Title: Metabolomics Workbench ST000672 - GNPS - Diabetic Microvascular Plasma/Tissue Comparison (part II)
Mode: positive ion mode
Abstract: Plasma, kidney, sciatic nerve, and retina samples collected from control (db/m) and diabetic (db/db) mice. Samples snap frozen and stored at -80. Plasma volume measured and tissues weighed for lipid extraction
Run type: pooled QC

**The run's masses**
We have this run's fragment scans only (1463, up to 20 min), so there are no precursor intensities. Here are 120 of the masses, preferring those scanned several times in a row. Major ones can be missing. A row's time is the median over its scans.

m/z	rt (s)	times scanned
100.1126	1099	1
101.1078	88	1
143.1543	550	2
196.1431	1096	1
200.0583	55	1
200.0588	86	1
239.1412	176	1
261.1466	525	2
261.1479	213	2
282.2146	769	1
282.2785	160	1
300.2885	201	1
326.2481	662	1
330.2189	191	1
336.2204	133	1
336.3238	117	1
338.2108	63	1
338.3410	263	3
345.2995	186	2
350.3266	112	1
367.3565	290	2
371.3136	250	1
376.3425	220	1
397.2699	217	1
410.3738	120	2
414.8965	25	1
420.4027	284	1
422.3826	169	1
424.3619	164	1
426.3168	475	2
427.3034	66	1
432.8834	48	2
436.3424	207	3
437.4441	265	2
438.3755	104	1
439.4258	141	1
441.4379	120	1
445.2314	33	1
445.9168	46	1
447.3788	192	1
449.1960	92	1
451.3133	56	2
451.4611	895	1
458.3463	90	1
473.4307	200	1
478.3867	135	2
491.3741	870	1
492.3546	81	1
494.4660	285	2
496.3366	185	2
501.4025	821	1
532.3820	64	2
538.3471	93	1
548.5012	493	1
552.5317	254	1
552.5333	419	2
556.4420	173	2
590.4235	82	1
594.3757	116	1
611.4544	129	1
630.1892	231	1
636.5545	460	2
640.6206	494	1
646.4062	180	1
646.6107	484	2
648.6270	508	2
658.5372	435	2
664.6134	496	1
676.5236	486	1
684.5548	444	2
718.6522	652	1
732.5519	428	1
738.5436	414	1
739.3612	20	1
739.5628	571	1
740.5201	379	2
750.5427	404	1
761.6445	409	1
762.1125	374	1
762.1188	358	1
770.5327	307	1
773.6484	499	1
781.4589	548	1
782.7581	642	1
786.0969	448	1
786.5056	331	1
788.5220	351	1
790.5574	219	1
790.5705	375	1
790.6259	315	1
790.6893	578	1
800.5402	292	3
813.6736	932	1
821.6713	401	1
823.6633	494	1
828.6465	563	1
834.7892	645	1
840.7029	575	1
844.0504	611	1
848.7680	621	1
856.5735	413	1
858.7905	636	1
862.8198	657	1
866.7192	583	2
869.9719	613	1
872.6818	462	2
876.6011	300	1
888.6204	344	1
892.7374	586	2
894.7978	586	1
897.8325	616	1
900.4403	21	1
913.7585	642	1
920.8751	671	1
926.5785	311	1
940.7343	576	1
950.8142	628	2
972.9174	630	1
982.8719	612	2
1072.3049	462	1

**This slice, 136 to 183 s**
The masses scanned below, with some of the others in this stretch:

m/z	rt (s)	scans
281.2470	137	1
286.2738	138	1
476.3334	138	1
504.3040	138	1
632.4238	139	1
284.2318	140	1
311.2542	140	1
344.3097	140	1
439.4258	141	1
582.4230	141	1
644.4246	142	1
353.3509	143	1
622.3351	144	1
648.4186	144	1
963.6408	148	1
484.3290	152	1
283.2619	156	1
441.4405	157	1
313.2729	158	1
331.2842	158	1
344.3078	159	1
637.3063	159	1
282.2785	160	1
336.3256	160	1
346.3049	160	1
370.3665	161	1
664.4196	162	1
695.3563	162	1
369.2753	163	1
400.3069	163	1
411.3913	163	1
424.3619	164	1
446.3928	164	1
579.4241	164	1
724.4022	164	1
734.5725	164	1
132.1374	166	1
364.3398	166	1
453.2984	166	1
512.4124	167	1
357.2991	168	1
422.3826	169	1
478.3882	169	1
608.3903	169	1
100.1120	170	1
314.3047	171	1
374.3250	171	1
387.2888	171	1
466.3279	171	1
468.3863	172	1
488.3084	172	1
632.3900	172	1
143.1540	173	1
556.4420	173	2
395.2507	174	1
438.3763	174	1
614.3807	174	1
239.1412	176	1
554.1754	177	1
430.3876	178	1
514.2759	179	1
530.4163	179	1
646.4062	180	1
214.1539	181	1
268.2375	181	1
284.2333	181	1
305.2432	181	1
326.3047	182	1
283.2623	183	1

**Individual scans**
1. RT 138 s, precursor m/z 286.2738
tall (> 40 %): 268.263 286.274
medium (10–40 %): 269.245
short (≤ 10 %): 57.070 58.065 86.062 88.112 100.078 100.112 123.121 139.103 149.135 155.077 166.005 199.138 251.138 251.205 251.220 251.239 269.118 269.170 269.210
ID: C17H36NO2+; most likely C17H35NO2 as [M+H]+. No structure assigned.
Peak formulas, by exact mass: m/z 268.263 C17H34NO+ loss of H2O; m/z 286.274 C17H36NO2+ precursor

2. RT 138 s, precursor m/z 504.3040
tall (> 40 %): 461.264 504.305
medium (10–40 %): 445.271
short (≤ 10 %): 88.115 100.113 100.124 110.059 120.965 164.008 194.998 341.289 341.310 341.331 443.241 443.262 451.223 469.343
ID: Probably LPE 18:0, C23H48NO7P, as [M+Na]+. This scan alone may not settle the call.
Peak formulas, by exact mass: m/z 164.008 C2H8NNaO4P+; m/z 461.264 C21H43NaO7P+ loss of C2H5N; m/z 504.305 C23H48NNaO7P+ precursor

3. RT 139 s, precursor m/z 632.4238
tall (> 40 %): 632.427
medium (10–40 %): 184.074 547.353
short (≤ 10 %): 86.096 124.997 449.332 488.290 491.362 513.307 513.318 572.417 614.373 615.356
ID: Ion formula probably C33H63NO8P+.
Peak formulas, by exact mass: m/z 86.096 C5H12N+; m/z 184.074 C5H15NO4P+; m/z 488.290 C25H45O7P+•; m/z 547.353 C32H52O5P+; m/z 632.427 C33H63NO8P+ precursor

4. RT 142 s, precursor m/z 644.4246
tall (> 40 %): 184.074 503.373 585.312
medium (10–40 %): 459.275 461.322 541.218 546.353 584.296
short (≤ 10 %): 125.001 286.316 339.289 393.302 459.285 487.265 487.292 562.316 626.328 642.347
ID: PC 26:3, C34H62NO8P, [M+H]+; phosphatidylcholine by its class-specific fragments.
Peak formulas, by exact mass: m/z 184.074 C5H15NO4P+; m/z 339.289 C21H39O3+; m/z 393.302 C24H41O4+; m/z 459.275 C23H42NO6P+•; m/z 459.285 C24H44O6P+; m/z 503.373 C31H51O5+; m/z 546.353 C28H53NO7P+ loss of C6H10O

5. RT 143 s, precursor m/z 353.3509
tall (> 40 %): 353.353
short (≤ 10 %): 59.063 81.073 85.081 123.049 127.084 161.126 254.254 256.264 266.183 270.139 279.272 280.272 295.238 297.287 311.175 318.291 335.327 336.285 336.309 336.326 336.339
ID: Mass differences fit NH3 to 336.326.

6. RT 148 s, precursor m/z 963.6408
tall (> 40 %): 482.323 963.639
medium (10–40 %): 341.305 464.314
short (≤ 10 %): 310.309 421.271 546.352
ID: Composition C46H97N2O14P2+; not identified further. Class: Glycerophospholipids.
Peak formulas, by exact mass: m/z 341.305 C21H41O3+; m/z 482.323 C23H49NO7P+; m/z 963.639 C46H97N2O14P2+ precursor

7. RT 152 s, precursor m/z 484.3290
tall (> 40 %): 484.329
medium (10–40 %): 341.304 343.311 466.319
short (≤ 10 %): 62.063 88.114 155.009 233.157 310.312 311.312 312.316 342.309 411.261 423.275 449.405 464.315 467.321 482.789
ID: Mass differences fit H2O to 466.319, C2H8NO4P to 343.311.

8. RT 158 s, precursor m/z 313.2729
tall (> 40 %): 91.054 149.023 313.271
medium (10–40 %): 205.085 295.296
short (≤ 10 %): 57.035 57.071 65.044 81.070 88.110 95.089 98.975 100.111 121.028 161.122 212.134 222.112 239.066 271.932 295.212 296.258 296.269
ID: By mass alone: 100.111 C6H14N+, 91.054 C7H7+. Often a marker: 91.054 (benzyl or tropylium); isomers are possible.

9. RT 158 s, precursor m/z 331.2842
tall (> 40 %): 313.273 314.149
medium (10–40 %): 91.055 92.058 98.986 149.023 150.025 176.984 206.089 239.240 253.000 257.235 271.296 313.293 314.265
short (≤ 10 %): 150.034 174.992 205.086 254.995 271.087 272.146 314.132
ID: A weak lead: MG 16:0, C19H38O4, [M+H]+.

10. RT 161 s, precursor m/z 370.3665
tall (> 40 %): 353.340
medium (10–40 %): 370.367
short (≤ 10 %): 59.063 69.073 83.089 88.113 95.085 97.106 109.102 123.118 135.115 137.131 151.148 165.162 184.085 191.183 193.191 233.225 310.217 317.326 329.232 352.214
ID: Candidate ion formulas, none certain: C23H48NO2+ 0.87. Top candidate: [M+H]+ of C23H47NO2. Under C23H48NO2+: fragments: 353.340 C23H45O2+, 151.148 C11H19+, 109.102 C8H13+, 95.085 C7H11+, 88.113 C5H14N+. Mass differences fit NH3 to 353.340.

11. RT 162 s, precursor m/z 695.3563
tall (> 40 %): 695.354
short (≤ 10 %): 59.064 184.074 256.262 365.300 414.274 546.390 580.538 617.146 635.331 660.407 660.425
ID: Ion formula probably C35H57N2O8P2+. This ion alone may not settle the call.

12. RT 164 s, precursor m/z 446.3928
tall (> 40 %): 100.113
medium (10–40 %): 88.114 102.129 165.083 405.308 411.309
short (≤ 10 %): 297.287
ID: By mass alone: 102.129 C6H16N+, 100.113 C6H14N+.

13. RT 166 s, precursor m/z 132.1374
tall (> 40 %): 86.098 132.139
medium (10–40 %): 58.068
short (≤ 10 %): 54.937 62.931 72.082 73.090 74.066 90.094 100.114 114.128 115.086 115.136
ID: Composition C7H18NO+; not identified further. This scan alone may not settle the call.

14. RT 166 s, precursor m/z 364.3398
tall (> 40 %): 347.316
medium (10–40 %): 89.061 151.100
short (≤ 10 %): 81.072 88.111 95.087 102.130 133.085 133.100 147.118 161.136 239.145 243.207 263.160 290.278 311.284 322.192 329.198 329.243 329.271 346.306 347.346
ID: Tentatively 2-[2-(2-tetradecoxyethoxy)ethoxy]ethanol, CCCCCCCCCCCCCCOCCOCCOCCO or a related isomer (C20H42O4, [M+NH4]+). Class: Organooxygen compounds. This scan alone may not settle the call.
Peak formulas, by exact mass: m/z 347.316 C20H43O4+ loss of NH3

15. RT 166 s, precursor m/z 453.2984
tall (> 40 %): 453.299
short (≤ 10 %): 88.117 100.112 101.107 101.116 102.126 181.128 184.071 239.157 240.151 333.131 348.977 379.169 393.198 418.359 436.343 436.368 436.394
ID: By mass alone: 101.107 C5H13N2+, 100.112 C6H14N+.

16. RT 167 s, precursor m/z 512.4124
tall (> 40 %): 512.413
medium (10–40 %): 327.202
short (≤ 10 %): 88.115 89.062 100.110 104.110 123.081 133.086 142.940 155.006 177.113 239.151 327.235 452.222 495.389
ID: C26H58NO8+; most likely C26H54O8 as [M+NH4]+. No structure assigned. Class: Organooxygen compounds.
Peak formulas, by exact mass: m/z 133.086 C6H13O3+; m/z 177.113 C8H17O4+; m/z 327.202 C14H31O8+; m/z 495.389 C26H55O8+ loss of NH3; m/z 512.413 C26H58NO8+ precursor
Chance of each structure for C26H54O8 [M+NH4]+: 0.14 Dodecylheptaglycol, CCCCCCCCCCCCOCCOCCOCCOCCOCCOCCOCCO; 0.07 CCCCCCCCCCC(C)OCCOCCOCCOCCOCCOCCOCCO (in silico); 0.06 CCCCCCCC(CCCC)OCCOCCOCCOCCOCCOCCOCCO; 0.73 not listed

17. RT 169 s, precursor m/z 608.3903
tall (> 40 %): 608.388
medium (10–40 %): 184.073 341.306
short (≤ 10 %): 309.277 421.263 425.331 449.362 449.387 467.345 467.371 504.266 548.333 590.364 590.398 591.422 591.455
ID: Composition C30H59NO9P+; not identified further. Class: Glycerophospholipids.
Peak formulas, by exact mass: m/z 184.073 C5H15NO4P+; m/z 309.277 C20H37O2+; m/z 341.306 C21H41O3+; m/z 449.362 C28H49O4+; m/z 467.371 C28H51O5+; m/z 548.333 C27H51NO8P+ loss of C3H8O; m/z 608.388 C30H59NO9P+ precursor

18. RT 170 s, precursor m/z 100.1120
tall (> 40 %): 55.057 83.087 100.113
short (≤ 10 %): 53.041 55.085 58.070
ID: Composition C6H14N+; not identified further.

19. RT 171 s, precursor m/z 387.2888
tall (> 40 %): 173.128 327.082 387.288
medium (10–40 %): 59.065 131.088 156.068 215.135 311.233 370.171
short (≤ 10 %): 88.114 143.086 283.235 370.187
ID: Ion formula probably C25H39O3+. This ion alone may not settle the call.

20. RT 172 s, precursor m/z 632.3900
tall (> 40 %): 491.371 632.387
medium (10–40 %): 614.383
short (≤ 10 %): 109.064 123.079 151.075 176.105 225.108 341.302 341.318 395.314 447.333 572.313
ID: Candidate ion formulas, none certain: C34H54N3O8+ 0.10. Mass differences fit H2O to 614.383, C2H8NO4P to 491.371.

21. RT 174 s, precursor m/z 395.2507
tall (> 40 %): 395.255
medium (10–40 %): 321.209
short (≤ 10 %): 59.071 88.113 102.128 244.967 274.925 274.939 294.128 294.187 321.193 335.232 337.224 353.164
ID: Mass differences fit C2H4O2 to 335.232. By mass alone: 102.128 C6H16N+.

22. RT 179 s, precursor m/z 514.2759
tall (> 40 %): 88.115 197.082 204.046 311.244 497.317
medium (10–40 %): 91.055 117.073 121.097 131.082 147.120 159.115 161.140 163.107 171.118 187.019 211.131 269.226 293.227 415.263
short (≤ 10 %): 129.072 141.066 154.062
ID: By mass alone: 161.140 C6H17N4O+, 141.066 C6H9N2O2+, 91.055 C7H7+. Often a marker: 91.055 (benzyl or tropylium); isomers are possible.

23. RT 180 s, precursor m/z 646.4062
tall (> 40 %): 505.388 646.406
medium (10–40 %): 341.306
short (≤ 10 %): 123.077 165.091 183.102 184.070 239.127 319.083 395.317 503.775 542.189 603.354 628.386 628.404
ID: Ion formula probably C33H61NO9P+.
Peak formulas, by exact mass: m/z 341.306 C21H41O3+; m/z 395.317 C24H43O4+; m/z 505.388 C31H53O5+; m/z 646.406 C33H61NO9P+ precursor

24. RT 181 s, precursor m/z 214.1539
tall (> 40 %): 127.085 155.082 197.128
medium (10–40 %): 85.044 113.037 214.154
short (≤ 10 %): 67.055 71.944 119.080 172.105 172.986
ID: Ion formula probably C10H20N3O2+. The call may need more than this one scan.
Peak formulas, by exact mass: m/z 67.055 C5H7+; m/z 155.082 C7H11N2O2+ loss of C3H9N; m/z 197.128 C10H17N2O2+ loss of NH3; m/z 214.154 C10H20N3O2+ precursor

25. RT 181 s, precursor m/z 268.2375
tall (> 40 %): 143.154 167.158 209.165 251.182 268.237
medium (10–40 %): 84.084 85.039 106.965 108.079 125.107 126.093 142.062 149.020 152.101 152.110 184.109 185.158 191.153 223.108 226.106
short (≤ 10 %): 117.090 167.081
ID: Mass differences fit C3H9N to 209.165. By mass alone: 143.154 C8H19N2+, 125.107 C7H13N2+, 85.039 C3H5N2O+.

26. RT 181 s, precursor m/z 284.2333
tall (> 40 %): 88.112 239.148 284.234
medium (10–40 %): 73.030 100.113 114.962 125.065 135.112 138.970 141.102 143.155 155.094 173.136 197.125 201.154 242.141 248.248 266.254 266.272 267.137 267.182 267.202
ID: By mass alone: 135.112 C5H15N2O2+, 88.112 C5H14N+.

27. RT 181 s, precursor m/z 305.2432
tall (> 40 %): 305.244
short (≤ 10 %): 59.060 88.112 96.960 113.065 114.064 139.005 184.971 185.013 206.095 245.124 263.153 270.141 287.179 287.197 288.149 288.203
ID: Ion formula probably C18H34NaO2+. This ion alone may not settle the call.

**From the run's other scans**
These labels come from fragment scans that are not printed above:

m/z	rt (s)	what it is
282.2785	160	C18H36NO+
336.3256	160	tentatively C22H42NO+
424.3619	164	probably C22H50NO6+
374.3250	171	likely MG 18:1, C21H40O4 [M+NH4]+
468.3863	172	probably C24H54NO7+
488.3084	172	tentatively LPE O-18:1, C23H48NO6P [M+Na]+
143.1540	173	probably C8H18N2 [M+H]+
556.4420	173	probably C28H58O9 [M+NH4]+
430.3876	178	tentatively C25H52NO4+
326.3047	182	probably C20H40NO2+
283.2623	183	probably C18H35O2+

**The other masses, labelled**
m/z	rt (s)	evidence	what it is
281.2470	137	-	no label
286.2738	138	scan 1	probably C17H35NO2 [M+H]+
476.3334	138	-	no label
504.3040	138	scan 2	likely LPE 18:0, C23H48NO7P [M+Na]+
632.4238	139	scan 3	tentatively C33H63NO8P+
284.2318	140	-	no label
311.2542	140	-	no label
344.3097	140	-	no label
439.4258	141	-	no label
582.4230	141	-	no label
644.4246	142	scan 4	PC 26:3, C34H62NO8P [M+H]+
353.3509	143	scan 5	no label
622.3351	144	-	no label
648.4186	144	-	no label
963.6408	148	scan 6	C46H97N2O14P2+
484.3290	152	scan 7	no label
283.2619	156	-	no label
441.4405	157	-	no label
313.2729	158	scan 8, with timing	probably [M+H-H2O]+ of the molecule that gives 331.2842 (tentatively MG 16:0)
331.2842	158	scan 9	tentatively MG 16:0, C19H38O4 [M+H]+
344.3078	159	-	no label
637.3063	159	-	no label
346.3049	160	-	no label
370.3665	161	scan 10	no label
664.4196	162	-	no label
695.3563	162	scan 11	tentatively C35H57N2O8P2+
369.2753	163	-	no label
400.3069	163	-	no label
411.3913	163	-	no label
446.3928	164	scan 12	no label
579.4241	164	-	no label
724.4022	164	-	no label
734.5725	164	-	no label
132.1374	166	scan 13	probably C7H18NO+
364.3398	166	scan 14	tentatively 2-[2-(2-tetradecoxyethoxy)ethoxy]ethanol or an isomer, C20H42O4 [M+NH4]+, usually a lab contaminant
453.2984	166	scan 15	no label
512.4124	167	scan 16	probably C26H54O8 [M+NH4]+
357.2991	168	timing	probably [M+H]+ of the molecule that gives 374.3250 (likely MG 18:1)
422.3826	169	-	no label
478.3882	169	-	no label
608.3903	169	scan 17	C30H59NO9P+
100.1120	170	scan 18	probably C6H14N+
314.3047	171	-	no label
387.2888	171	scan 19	tentatively C25H39O3+
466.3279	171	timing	probably [M+H]+ of the molecule that gives 488.3084 (tentatively LPE O-18:1)
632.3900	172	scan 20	no label
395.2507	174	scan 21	no label
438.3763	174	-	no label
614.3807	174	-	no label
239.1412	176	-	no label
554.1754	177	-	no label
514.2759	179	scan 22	no label
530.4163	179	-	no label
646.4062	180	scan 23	tentatively C33H61NO9P+
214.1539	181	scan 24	tentatively C10H20N3O2+
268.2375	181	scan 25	no label
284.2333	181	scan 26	no label
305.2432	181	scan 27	tentatively C18H34NaO2+

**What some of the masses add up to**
- At 158 s, 2 masses probably come from one molecule, tentatively MG 16:0 (C19H38O4): 331.2842 [M+H]+ and 313.2729 [M+H-H2O]+.
- At 171 s, 2 masses probably come from one molecule, likely MG 18:1 (C21H40O4): 374.3250 [M+NH4]+ and 357.2991 [M+H]+.
- At 172 s, 2 masses probably come from one molecule, tentatively LPE O-18:1 (C23H48NO6P): 488.3084 [M+Na]+ and 466.3279 [M+H]+.